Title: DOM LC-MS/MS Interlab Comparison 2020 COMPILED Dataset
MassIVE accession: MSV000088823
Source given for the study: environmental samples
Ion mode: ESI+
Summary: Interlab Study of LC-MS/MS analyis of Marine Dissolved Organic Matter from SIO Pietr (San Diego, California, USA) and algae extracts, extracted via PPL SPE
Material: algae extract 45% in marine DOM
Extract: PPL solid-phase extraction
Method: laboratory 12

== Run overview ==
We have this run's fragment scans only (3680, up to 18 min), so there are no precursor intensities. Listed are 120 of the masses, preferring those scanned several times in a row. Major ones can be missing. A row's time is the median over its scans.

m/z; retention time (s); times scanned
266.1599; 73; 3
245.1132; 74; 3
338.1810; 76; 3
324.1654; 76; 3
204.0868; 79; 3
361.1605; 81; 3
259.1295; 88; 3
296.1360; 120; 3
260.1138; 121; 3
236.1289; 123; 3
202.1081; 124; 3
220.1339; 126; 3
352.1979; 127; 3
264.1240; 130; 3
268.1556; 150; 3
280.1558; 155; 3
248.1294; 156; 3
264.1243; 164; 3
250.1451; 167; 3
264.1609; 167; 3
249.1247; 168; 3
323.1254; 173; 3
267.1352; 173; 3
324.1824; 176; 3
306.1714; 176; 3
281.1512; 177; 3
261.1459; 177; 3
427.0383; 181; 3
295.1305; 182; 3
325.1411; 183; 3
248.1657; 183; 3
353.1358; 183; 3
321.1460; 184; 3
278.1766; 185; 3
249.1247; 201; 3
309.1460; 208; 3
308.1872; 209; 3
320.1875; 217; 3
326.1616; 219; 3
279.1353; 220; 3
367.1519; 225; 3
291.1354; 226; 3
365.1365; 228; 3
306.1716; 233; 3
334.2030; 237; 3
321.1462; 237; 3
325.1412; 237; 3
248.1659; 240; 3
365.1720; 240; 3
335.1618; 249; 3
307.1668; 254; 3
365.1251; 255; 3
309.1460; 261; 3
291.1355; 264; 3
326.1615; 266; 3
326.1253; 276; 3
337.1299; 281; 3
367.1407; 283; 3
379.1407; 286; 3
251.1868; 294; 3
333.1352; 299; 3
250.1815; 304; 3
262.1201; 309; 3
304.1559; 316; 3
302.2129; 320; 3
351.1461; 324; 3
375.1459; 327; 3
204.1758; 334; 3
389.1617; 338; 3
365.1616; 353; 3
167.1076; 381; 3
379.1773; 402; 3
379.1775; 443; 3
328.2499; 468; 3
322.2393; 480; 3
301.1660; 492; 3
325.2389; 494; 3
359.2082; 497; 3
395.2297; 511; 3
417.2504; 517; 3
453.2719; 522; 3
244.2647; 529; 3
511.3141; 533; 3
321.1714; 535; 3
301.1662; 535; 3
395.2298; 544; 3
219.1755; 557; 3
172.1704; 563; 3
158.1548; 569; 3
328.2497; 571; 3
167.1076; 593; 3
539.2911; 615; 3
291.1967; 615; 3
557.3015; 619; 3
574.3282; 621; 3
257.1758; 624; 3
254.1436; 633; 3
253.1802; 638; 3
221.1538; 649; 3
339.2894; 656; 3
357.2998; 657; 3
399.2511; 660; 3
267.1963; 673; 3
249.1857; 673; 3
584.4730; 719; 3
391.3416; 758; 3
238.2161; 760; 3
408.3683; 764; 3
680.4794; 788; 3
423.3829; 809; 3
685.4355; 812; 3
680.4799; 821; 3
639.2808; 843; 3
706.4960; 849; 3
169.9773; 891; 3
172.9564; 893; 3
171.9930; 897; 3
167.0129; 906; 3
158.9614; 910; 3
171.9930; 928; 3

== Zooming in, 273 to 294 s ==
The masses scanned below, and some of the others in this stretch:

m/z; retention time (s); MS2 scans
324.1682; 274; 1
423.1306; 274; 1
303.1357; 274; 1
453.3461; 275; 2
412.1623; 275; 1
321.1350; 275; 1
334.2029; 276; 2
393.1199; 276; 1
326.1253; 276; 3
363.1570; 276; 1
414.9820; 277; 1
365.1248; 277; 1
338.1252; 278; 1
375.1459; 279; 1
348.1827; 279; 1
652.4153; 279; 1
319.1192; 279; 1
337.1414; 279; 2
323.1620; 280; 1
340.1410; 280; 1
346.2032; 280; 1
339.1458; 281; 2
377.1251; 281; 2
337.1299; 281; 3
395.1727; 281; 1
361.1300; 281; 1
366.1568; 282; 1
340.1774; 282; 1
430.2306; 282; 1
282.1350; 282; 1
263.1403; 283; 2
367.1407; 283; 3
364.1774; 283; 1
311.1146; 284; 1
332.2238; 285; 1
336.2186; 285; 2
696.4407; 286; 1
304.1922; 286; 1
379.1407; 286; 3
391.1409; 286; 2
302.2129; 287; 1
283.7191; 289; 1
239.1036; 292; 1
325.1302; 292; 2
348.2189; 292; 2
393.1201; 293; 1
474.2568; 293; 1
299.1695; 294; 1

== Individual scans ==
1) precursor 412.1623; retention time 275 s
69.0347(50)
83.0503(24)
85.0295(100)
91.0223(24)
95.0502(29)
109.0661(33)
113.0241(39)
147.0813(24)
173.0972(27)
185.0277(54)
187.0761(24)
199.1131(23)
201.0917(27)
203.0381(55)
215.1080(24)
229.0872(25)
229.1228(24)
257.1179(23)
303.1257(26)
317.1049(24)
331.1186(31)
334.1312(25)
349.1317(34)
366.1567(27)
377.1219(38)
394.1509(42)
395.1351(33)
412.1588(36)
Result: Composition C19H26NO9+; not identified further. Confidence 1.00.
Assigned peaks:
- 69.0347 = C4H5O+
- 83.0503 = C5H7O+
- 85.0295 = C4H5O2+
- 95.0502 = C6H7O+
- 109.0661 = C7H9O+
- 113.0241 = C5H5O3+
- 147.0813 = C10H11O+
- 173.0972 = C12H13O+
- 187.0761 = C12H11O2+
- 199.1131 = C14H15O+
- 201.0917 = C13H13O2+
- 215.1080 = C14H15O2+
- 229.0872 = C14H13O3+
- 229.1228 = C15H17O2+
- 257.1179 = C16H17O3+
- 303.1257 = C17H19O5+
- 317.1049 = C17H17O6+
- 331.1186 = C18H19O6+
- 334.1312 = C17H20NO6+ (C2H6O3 lost)
- 349.1317 = C18H21O7+ (CH5NO2 lost)
- 366.1567 = C18H24NO7+ (CH2O2 lost)
- 394.1509 = C19H24NO8+ (H2O lost)
- 395.1351 = C19H23O9+ (NH3 lost)
- 412.1588 = C19H26NO9+ precursor

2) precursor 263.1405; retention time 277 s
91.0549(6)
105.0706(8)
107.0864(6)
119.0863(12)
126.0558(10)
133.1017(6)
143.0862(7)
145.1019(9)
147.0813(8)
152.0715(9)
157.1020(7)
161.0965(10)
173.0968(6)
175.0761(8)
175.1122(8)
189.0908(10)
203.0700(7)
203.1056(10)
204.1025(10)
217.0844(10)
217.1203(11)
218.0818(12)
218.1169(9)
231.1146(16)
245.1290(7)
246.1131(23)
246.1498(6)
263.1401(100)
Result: Tentative composition C14H19N2O3+. Confidence 0.89.
Assigned peaks:
- 91.0549 = C7H7+
- 105.0706 = C8H9+
- 107.0864 = C8H11+
- 119.0863 = C9H11+
- 126.0558 = C6H8NO2+
- 143.0862 = C11H11+
- 145.1019 = C11H13+
- 147.0813 = C10H11O+
- 152.0715 = C8H10NO2+
- 157.1020 = C12H13+
- 161.0965 = C11H13O+
- 173.0968 = C12H13O+ (C2H6N2O2 lost)
- 175.0761 = C11H11O2+ (C3H8N2O lost)
- 175.1122 = C12H15O+ (C2H4N2O2 lost)
- 204.1025 = C12H14NO2+ (C2H5NO lost)
- 218.0818 = C12H12NO3+ (C2H7N lost)
- 231.1146 = C13H15N2O2+ (CH4O lost)
- 245.1290 = C14H17N2O2+ (H2O lost)
- 246.1131 = C14H16NO3+ (NH3 lost)
- 263.1401 = C14H19N2O3+ precursor

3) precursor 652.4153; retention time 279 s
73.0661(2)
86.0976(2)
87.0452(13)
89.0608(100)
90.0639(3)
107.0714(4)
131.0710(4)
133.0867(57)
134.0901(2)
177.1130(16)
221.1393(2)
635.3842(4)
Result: Level 3: C28H58O15 | [M+NH4]+ | HO-PEG14-OH or isomer | OCCOCCOCCOCCOCCOCCOCCOCCOCCOCCOCCOCCOCCOCCO.
Assigned peaks:
- 73.0661 = C4H9O+
- 87.0452 = C4H7O2+
- 89.0608 = C4H9O2+
- 131.0710 = C6H11O3+
- 177.1130 = C8H17O4+
- 221.1393 = C10H21O5+

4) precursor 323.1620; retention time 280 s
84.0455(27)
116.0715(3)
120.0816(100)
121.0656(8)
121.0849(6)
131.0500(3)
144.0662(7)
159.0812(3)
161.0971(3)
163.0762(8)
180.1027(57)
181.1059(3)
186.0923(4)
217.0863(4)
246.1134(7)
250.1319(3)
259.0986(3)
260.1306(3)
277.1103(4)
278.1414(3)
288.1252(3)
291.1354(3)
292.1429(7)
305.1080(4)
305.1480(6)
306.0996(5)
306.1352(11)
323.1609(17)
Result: Composition C16H23N2O5+; not identified further. Confidence 1.00.
Assigned peaks:
- 84.0455 = C4H6NO+
- 120.0816 = C8H10N+
- 121.0656 = C8H9O+
- 144.0662 = C6H10NO3+
- 163.0762 = C10H11O2+
- 180.1027 = C10H14NO2+
- 246.1134 = C14H16NO3+ (C2H7NO2 lost)
- 306.1352 = C16H20NO5+ (NH3 lost)
- 323.1609 = C16H23N2O5+ precursor

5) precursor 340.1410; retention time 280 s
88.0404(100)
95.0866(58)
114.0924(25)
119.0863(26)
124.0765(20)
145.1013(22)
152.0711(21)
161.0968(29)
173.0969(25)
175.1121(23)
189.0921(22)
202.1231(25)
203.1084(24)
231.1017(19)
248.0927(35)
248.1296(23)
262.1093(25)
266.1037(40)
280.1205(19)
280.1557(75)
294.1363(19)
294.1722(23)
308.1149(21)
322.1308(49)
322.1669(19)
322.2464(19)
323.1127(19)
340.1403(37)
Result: C16H22NO7+; most likely C16H21NO7 as [M+H]+. No structure assigned. Confidence 0.94.
Assigned peaks:
- 88.0404 = C3H6NO2+
- 95.0866 = C7H11+
- 114.0924 = C6H12NO+
- 119.0863 = C9H11+
- 124.0765 = C7H10NO+
- 145.1013 = C11H13+
- 152.0711 = C8H10NO2+
- 161.0968 = C11H13O+
- 173.0969 = C12H13O+
- 175.1121 = C12H15O+
- 189.0921 = C12H13O2+
- 202.1231 = C13H16NO+
- 203.1084 = C13H15O2+
- 231.1017 = C14H15O3+
- 248.0927 = C13H14NO4+ (C3H8O3 lost)
- 248.1296 = C14H18NO3+ (C2H4O4 lost)
- 262.1093 = C14H16NO4+ (C2H6O3 lost)
- 266.1037 = C13H16NO5+ (C3H6O2 lost)
- 280.1205 = C14H18NO5+ (C2H4O2 lost)
- 294.1363 = C15H20NO5+ (CH2O2 lost)
- 308.1149 = C15H18NO6+ (CH4O lost)
- 322.1308 = C16H20NO6+ (H2O lost)
- 323.1127 = C16H19O7+ (NH3 lost)
- 340.1403 = C16H22NO7+ precursor

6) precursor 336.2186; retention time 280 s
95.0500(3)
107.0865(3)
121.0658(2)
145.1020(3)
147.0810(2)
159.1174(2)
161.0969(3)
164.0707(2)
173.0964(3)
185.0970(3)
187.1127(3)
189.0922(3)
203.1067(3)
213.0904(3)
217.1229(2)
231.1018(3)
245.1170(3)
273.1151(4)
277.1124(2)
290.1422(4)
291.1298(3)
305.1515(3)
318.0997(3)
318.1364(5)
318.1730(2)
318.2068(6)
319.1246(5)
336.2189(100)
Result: Tentative composition C19H30NO4+.

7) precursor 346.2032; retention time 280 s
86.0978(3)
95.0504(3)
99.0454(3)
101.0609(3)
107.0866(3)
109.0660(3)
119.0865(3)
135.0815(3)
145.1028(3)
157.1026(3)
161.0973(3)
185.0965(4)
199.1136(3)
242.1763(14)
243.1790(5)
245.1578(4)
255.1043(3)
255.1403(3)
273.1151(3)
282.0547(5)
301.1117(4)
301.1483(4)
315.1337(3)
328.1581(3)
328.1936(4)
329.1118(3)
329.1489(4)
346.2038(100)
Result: Tentative composition C20H28NO4+. Confidence 0.84.
Assigned peaks:
- 95.0504 = C6H7O+
- 99.0454 = C5H7O2+
- 101.0609 = C5H9O2+
- 107.0866 = C8H11+
- 109.0660 = C7H9O+
- 119.0865 = C9H11+
- 145.1028 = C11H13+
- 157.1026 = C12H13+
- 161.0973 = C11H13O+
- 185.0965 = C13H13O+
- 199.1136 = C14H15O+
- 242.1763 = C13H24NO3+
- 255.1403 = C17H19O2+ (C3H9NO2 lost)
- 273.1151 = C16H17O4+ (C4H11N lost)
- 328.1936 = C20H26NO3+ (H2O lost)
- 346.2038 = C20H28NO4+ precursor

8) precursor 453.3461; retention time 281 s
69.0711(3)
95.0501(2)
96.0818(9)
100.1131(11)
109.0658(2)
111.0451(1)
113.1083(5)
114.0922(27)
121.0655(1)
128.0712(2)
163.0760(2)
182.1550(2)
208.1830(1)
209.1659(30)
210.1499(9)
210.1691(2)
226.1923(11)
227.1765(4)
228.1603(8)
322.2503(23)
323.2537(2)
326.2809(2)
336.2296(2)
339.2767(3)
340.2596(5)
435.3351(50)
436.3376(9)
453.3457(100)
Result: Composition C24H45N4O4+; not identified further. Confidence 0.99.
Assigned peaks:
- 69.0711 = C5H9+
- 96.0818 = C6H10N+
- 100.1131 = C6H14N+
- 113.1083 = C6H13N2+
- 114.0922 = C6H12NO+
- 182.1550 = C11H20NO+
- 209.1659 = C12H21N2O+
- 210.1499 = C12H20NO2+
- 226.1923 = C12H24N3O+
- 227.1765 = C12H23N2O2+
- 228.1603 = C12H22NO3+
- 322.2503 = C18H32N3O2+
- 336.2296 = C18H30N3O3+
- 339.2767 = C18H35N4O2+
- 340.2596 = C18H34N3O3+
- 435.3351 = C24H43N4O3+ (H2O lost)
- 453.3457 = C24H45N4O4+ precursor

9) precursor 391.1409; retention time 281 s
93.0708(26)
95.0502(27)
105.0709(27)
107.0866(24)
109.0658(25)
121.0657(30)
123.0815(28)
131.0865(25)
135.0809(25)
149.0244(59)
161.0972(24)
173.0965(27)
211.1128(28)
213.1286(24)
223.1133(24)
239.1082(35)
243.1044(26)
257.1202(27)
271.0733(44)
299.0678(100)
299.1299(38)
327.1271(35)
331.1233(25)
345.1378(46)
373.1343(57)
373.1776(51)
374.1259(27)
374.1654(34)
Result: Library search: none. No confident formula. By mass alone: 131.0865 C10H11+, 121.0657 C8H9O+, 109.0658 C7H9O+, 107.0866 C8H11+, 105.0709 C8H9+, 95.0502 C6H7O+, 93.0708 C7H9+.

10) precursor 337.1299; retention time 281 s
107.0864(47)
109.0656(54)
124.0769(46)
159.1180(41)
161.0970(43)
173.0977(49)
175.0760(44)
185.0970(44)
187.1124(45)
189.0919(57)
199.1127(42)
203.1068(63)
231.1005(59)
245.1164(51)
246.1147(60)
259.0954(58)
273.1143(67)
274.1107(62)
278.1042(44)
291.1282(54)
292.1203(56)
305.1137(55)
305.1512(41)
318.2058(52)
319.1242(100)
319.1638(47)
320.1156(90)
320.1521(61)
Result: Tentative composition C17H21O7+. Confidence 0.79.
Assigned peaks:
- 107.0864 = C8H11+
- 109.0656 = C7H9O+
- 159.1180 = C12H15+
- 161.0970 = C11H13O+
- 173.0977 = C12H13O+
- 175.0760 = C11H11O2+
- 185.0970 = C13H13O+
- 187.1124 = C13H15O+
- 189.0919 = C12H13O2+
- 199.1127 = C14H15O+
- 203.1068 = C13H15O2+
- 273.1143 = C16H17O4+ (CH2O2 + H2O lost)

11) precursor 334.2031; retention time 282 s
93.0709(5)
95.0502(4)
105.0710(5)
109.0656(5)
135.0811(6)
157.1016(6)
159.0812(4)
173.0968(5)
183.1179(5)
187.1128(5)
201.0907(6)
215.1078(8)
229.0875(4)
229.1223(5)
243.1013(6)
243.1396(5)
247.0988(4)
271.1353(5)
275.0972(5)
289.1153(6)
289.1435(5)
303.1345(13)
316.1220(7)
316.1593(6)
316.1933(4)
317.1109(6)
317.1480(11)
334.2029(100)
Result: Tentative composition C19H28NO4+. Confidence 0.89.
Assigned peaks:
- 93.0709 = C7H9+
- 95.0502 = C6H7O+
- 105.0710 = C8H9+
- 109.0656 = C7H9O+
- 157.1016 = C12H13+
- 159.0812 = C11H11O+
- 173.0968 = C12H13O+
- 183.1179 = C14H15+
- 187.1128 = C13H15O+
- 215.1078 = C14H15O2+
- 229.1223 = C15H17O2+
- 243.1396 = C16H19O2+ (C3H9NO2 lost)
- 247.0988 = C14H15O4+ (C5H13N lost)
- 271.1353 = C17H19O3+
- 289.1435 = C17H21O4+ (C2H7N lost)
- 316.1933 = C19H26NO3+ (H2O lost)
- 334.2029 = C19H28NO4+ precursor

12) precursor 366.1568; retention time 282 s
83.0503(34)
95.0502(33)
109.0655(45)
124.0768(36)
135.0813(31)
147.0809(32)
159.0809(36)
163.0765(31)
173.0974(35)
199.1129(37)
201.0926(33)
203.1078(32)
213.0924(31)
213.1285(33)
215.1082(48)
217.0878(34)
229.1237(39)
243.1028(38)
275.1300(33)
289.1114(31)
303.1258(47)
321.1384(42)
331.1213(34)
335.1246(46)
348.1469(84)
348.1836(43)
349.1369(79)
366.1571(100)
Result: Composition C18H24NO7+; not identified further. Confidence 1.00.
Assigned peaks:
- 83.0503 = C5H7O+
- 95.0502 = C6H7O+
- 109.0655 = C7H9O+
- 147.0809 = C10H11O+
- 159.0809 = C11H11O+
- 163.0765 = C10H11O2+
- 173.0974 = C12H13O+
- 199.1129 = C14H15O+
- 201.0926 = C13H13O2+
- 203.1078 = C13H15O2+
- 213.0924 = C14H13O2+
- 213.1285 = C15H17O+
- 215.1082 = C14H15O2+
- 217.0878 = C13H13O3+
- 229.1237 = C15H17O2+
- 243.1028 = C15H15O3+
- 275.1300 = C16H19O4+ (C2H5NO3 lost)
- 303.1258 = C17H19O5+ (CH5NO2 lost)
- 331.1213 = C18H19O6+ (H2O + NH3 lost)
- 348.1469 = C18H22NO6+ (H2O lost)
- 366.1571 = C18H24NO7+ precursor

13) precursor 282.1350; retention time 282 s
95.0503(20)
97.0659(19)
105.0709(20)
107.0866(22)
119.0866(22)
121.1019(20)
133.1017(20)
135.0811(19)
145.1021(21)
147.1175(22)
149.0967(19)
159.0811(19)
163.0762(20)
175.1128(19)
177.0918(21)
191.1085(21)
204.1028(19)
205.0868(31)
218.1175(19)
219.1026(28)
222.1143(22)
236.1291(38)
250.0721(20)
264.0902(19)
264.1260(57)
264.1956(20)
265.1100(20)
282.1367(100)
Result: Composition C14H20NO5+; not identified further. Confidence 1.00.
Assigned peaks:
- 95.0503 = C6H7O+
- 97.0659 = C6H9O+
- 105.0709 = C8H9+
- 107.0866 = C8H11+
- 119.0866 = C9H11+
- 145.1021 = C11H13+
- 147.1175 = C11H15+
- 149.0967 = C10H13O+
- 159.0811 = C11H11O+
- 163.0762 = C10H11O2+
- 175.1128 = C12H15O+
- 177.0918 = C11H13O2+
- 191.1085 = C12H15O2+ (C2H5NO3 lost)
- 204.1028 = C12H14NO2+ (C2H6O3 lost)
- 205.0868 = C12H13O3+ (C2H7NO2 lost)
- 219.1026 = C13H15O3+ (CH5NO2 lost)
- 222.1143 = C12H16NO3+ (C2H4O2 lost)
- 236.1291 = C13H18NO3+ (CH2O2 lost)
- 264.1260 = C14H18NO4+ (H2O lost)
- 265.1100 = C14H17O5+ (NH3 lost)
- 282.1367 = C14H20NO5+ precursor

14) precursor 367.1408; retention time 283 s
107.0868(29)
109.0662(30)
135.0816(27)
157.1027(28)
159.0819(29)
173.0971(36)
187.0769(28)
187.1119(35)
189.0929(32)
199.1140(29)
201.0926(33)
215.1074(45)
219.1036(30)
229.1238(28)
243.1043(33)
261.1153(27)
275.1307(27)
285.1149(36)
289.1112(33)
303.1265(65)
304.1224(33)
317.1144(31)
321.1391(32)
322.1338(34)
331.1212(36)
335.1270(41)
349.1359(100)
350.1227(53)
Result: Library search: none. No confident formula. Neutral losses: 2 H2O to 331.1212, C6H12O6 to 187.0769. By mass alone: 157.1027 C12H13+, 109.0662 C7H9O+, 107.0868 C8H11+.

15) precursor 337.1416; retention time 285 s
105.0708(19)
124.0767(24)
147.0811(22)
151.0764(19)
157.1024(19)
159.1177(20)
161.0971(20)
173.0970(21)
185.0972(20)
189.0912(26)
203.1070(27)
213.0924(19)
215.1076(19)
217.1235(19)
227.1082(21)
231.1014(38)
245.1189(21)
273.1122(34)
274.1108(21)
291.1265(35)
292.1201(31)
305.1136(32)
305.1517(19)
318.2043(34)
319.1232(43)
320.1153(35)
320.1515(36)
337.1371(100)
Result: Composition C16H21N2O6+; not identified further. This scan alone may not settle the call. Confidence 0.93.
Assigned peaks:
- 105.0708 = C8H9+
- 124.0767 = C7H10NO+
- 147.0811 = C10H11O+
- 151.0764 = C9H11O2+
- 157.1024 = C12H13+
- 159.1177 = C12H15+
- 161.0971 = C11H13O+
- 173.0970 = C12H13O+
- 185.0972 = C13H13O+
- 189.0912 = C12H13O2+
- 203.1070 = C13H15O2+
- 213.0924 = C14H13O2+
- 215.1076 = C14H15O2+
- 217.1235 = C14H17O2+
- 227.1082 = C15H15O2+
- 245.1189 = C15H17O3+ (CH4N2O3 lost)
- 292.1201 = C15H18NO5+ (CH3NO lost)
- 305.1136 = C15H17N2O5+ (CH4O lost)
- 320.1153 = C16H18NO6+ (NH3 lost)

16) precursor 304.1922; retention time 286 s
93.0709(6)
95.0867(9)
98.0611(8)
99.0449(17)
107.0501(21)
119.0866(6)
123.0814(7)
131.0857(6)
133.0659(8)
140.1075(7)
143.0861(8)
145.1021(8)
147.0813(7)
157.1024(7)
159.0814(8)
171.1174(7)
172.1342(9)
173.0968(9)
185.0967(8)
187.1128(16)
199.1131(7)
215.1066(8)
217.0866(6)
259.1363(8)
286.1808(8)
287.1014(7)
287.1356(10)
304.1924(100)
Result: Composition C18H26NO3+; not identified further. Confidence 1.00.
Assigned peaks:
- 93.0709 = C7H9+
- 95.0867 = C7H11+
- 99.0449 = C5H7O2+
- 107.0501 = C7H7O+
- 119.0866 = C9H11+
- 131.0857 = C10H11+
- 133.0659 = C9H9O+
- 143.0861 = C11H11+
- 145.1021 = C11H13+
- 147.0813 = C10H11O+
- 157.1024 = C12H13+
- 159.0814 = C11H11O+
- 171.1174 = C13H15+
- 172.1342 = C9H18NO2+
- 173.0968 = C12H13O+
- 185.0967 = C13H13O+
- 187.1128 = C13H15O+
- 199.1131 = C14H15O+
- 217.0866 = C13H13O3+ (C5H13N lost)
- 286.1808 = C18H24NO2+ (H2O lost)
- 304.1924 = C18H26NO3+ precursor

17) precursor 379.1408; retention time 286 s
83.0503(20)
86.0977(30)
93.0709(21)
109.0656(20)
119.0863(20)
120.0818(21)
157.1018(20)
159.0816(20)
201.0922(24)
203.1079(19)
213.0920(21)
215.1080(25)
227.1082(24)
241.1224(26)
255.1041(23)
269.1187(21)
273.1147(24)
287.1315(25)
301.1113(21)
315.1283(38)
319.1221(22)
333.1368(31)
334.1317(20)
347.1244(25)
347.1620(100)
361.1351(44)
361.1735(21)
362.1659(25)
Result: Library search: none. No confident formula. Neutral losses: CH2O2 to 333.1368, C6H8O6 to 203.1079. By mass alone: 157.1018 C12H13+, 120.0818 C8H10N+, 119.0863 C9H11+, 109.0656 C7H9O+, 93.0709 C7H9+, 86.0977 C5H12N+, 83.0503 C5H7O+.

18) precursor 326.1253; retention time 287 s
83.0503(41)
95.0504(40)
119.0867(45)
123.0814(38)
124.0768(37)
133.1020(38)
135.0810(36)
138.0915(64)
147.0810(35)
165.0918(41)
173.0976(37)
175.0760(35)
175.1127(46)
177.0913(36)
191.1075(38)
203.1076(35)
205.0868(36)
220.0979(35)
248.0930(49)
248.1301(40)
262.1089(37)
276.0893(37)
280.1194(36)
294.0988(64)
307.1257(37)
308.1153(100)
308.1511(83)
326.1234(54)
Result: C15H20NO7+; most likely C15H19NO7 as [M+H]+. No structure assigned. Confidence 0.85.
Assigned peaks:
- 83.0503 = C5H7O+
- 95.0504 = C6H7O+
- 119.0867 = C9H11+
- 124.0768 = C7H10NO+
- 138.0915 = C8H12NO+
- 147.0810 = C10H11O+
- 165.0918 = C10H13O2+
- 173.0976 = C12H13O+
- 175.0760 = C11H11O2+
- 175.1127 = C12H15O+
- 177.0913 = C11H13O2+
- 191.1075 = C12H15O2+
- 203.1076 = C13H15O2+
- 205.0868 = C12H13O3+
- 220.0979 = C12H14NO3+
- 248.0930 = C13H14NO4+ (C2H6O3 lost)
- 248.1301 = C14H18NO3+ (CH2O4 lost)
- 262.1089 = C14H16NO4+ (CH2O2 + H2O lost)
- 276.0893 = C14H14NO5+
- 280.1194 = C14H18NO5+ (CH2O2 lost)
- 294.0988 = C14H16NO6+ (CH4O lost)
- 308.1153 = C15H18NO6+ (H2O lost)
- 326.1234 = C15H20NO7+ precursor

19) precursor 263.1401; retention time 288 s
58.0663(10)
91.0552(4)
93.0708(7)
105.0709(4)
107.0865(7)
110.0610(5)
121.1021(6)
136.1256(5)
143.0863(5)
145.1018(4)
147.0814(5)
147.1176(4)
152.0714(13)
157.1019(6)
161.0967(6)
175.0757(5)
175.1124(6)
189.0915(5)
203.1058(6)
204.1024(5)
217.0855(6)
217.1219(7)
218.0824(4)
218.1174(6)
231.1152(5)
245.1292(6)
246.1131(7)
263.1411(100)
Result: Tentative composition C14H19N2O3+. Confidence 0.89.
Assigned peaks:
- 58.0663 = C3H8N+
- 91.0552 = C7H7+
- 93.0708 = C7H9+
- 105.0709 = C8H9+
- 107.0865 = C8H11+
- 110.0610 = C6H8NO+
- 143.0863 = C11H11+
- 145.1018 = C11H13+
- 147.0814 = C10H11O+
- 147.1176 = C11H15+
- 152.0714 = C8H10NO2+
- 157.1019 = C12H13+
- 161.0967 = C11H13O+
- 175.0757 = C11H11O2+ (C3H8N2O lost)
- 175.1124 = C12H15O+ (C2H4N2O2 lost)
- 189.0915 = C12H13O2+ (C2H6N2O lost)
- 204.1024 = C12H14NO2+ (C2H5NO lost)
- 218.0824 = C12H12NO3+ (C2H7N lost)
- 231.1152 = C13H15N2O2+ (CH4O lost)
- 245.1292 = C14H17N2O2+ (H2O lost)
- 246.1131 = C14H16NO3+ (NH3 lost)
- 263.1411 = C14H19N2O3+ precursor

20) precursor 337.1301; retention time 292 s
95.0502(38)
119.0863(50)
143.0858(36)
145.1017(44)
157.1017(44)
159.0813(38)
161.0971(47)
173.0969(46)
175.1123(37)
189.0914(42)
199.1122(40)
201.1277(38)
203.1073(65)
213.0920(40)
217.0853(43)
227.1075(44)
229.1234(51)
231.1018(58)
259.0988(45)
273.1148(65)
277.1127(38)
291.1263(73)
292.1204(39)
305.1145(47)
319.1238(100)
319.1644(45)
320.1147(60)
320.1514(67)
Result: C17H21O7+; most likely C17H20O7 as [M+H]+. No structure assigned. Confidence 0.80.
Assigned peaks:
- 95.0502 = C6H7O+
- 119.0863 = C9H11+
- 143.0858 = C11H11+
- 145.1017 = C11H13+
- 157.1017 = C12H13+
- 159.0813 = C11H11O+
- 161.0971 = C11H13O+
- 173.0969 = C12H13O+
- 175.1123 = C12H15O+
- 189.0914 = C12H13O2+
- 199.1122 = C14H15O+
- 201.1277 = C14H17O+
- 203.1073 = C13H15O2+
- 213.0920 = C14H13O2+
- 227.1075 = C15H15O2+
- 229.1234 = C15H17O2+
- 231.1018 = C14H15O3+
- 259.0988 = C15H15O4+ (C2H6O3 lost)
- 273.1148 = C16H17O4+ (CH2O2 + H2O lost)

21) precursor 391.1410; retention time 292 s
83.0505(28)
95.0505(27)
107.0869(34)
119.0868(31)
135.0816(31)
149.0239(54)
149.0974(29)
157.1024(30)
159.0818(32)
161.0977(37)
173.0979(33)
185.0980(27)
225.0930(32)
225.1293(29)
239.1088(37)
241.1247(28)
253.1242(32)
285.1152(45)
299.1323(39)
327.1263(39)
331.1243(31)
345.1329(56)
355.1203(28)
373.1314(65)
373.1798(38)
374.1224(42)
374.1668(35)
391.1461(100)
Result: Composition C20H23O8+; not identified further. Confidence 0.98.
Candidates, with the chance of each:
- 0.06 Eurycomanone, C=C1C(O)C2(O)OCC34C(CC5C(C)=CC(=O)C(O)C5(C)C23)OC(=O)C(O)C14O as [M+H-H2O]+
- 0.05 CC1CCC2(C(=O)O)C(C(=O)O)C(=O)CCC2C12CC(c1ccoc1)OC2=O as [M+H]+
- 0.89 other
Assigned peaks:
- 83.0505 = C5H7O+
- 95.0505 = C6H7O+
- 107.0869 = C8H11+
- 119.0868 = C9H11+
- 149.0239 = C8H5O3+
- 149.0974 = C10H13O+
- 157.1024 = C12H13+
- 159.0818 = C11H11O+
- 161.0977 = C11H13O+
- 173.0979 = C12H13O+
- 185.0980 = C13H13O+
- 225.0930 = C15H13O2+
- 225.1293 = C16H17O+
- 239.1088 = C16H15O2+
- 241.1247 = C16H17O2+
- 253.1242 = C17H17O2+
- 285.1152 = C17H17O4+
- 327.1263 = C19H19O5+ (CH2O2 + H2O lost)
- 355.1203 = C20H19O6+ (2 H2O lost)
- 373.1314 = C20H21O7+ (H2O lost)

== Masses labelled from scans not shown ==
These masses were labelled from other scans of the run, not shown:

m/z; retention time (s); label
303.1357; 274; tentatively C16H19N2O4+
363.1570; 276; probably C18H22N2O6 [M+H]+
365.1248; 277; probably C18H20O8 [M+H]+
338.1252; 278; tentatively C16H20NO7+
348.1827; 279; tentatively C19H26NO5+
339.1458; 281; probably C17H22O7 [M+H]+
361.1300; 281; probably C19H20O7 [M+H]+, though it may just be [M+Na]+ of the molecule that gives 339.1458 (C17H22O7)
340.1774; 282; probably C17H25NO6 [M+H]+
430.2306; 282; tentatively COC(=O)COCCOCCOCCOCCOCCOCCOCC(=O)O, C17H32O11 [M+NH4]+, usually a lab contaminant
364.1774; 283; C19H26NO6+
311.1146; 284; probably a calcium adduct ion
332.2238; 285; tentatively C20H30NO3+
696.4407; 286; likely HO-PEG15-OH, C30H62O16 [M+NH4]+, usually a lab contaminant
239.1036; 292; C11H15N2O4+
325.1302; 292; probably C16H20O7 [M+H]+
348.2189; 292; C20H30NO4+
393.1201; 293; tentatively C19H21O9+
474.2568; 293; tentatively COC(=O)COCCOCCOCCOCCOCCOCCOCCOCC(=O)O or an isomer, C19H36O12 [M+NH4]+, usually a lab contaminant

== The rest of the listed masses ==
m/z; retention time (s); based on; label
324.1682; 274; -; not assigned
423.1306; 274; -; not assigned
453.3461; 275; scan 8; C24H45N4O4+
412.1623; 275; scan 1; C19H26NO9+
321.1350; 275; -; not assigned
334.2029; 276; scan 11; tentatively C19H28NO4+
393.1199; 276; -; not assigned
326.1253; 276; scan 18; probably C15H19NO7 [M+H]+
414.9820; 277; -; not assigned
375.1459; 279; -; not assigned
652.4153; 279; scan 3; tentatively HO-PEG14-OH or an isomer, C28H58O15 [M+NH4]+, usually a lab contaminant
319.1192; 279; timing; probably [M+H-H2O]+ of the molecule that gives 337.1299 (C17H20O7)
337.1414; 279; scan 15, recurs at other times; probably C16H21N2O6+ (perhaps background, or a peak's tail)
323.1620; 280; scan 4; C16H23N2O5+
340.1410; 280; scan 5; probably C16H21NO7 [M+H]+
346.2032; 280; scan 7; tentatively C20H28NO4+
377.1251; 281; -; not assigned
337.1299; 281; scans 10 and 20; probably C17H20O7 [M+H]+
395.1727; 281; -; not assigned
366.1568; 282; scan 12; C18H24NO7+
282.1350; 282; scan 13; C14H20NO5+
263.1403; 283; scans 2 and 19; tentatively C14H19N2O3+
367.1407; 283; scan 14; not assigned
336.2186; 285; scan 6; tentatively C19H30NO4+
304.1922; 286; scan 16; C18H26NO3+
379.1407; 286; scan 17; not assigned
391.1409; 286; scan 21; C20H23O8+
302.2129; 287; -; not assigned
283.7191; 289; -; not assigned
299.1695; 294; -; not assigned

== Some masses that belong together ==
- At 281 s, 2 masses probably come from one molecule, C17H20O7: 337.1299 [M+H]+ and 319.1192 [M+H-H2O]+.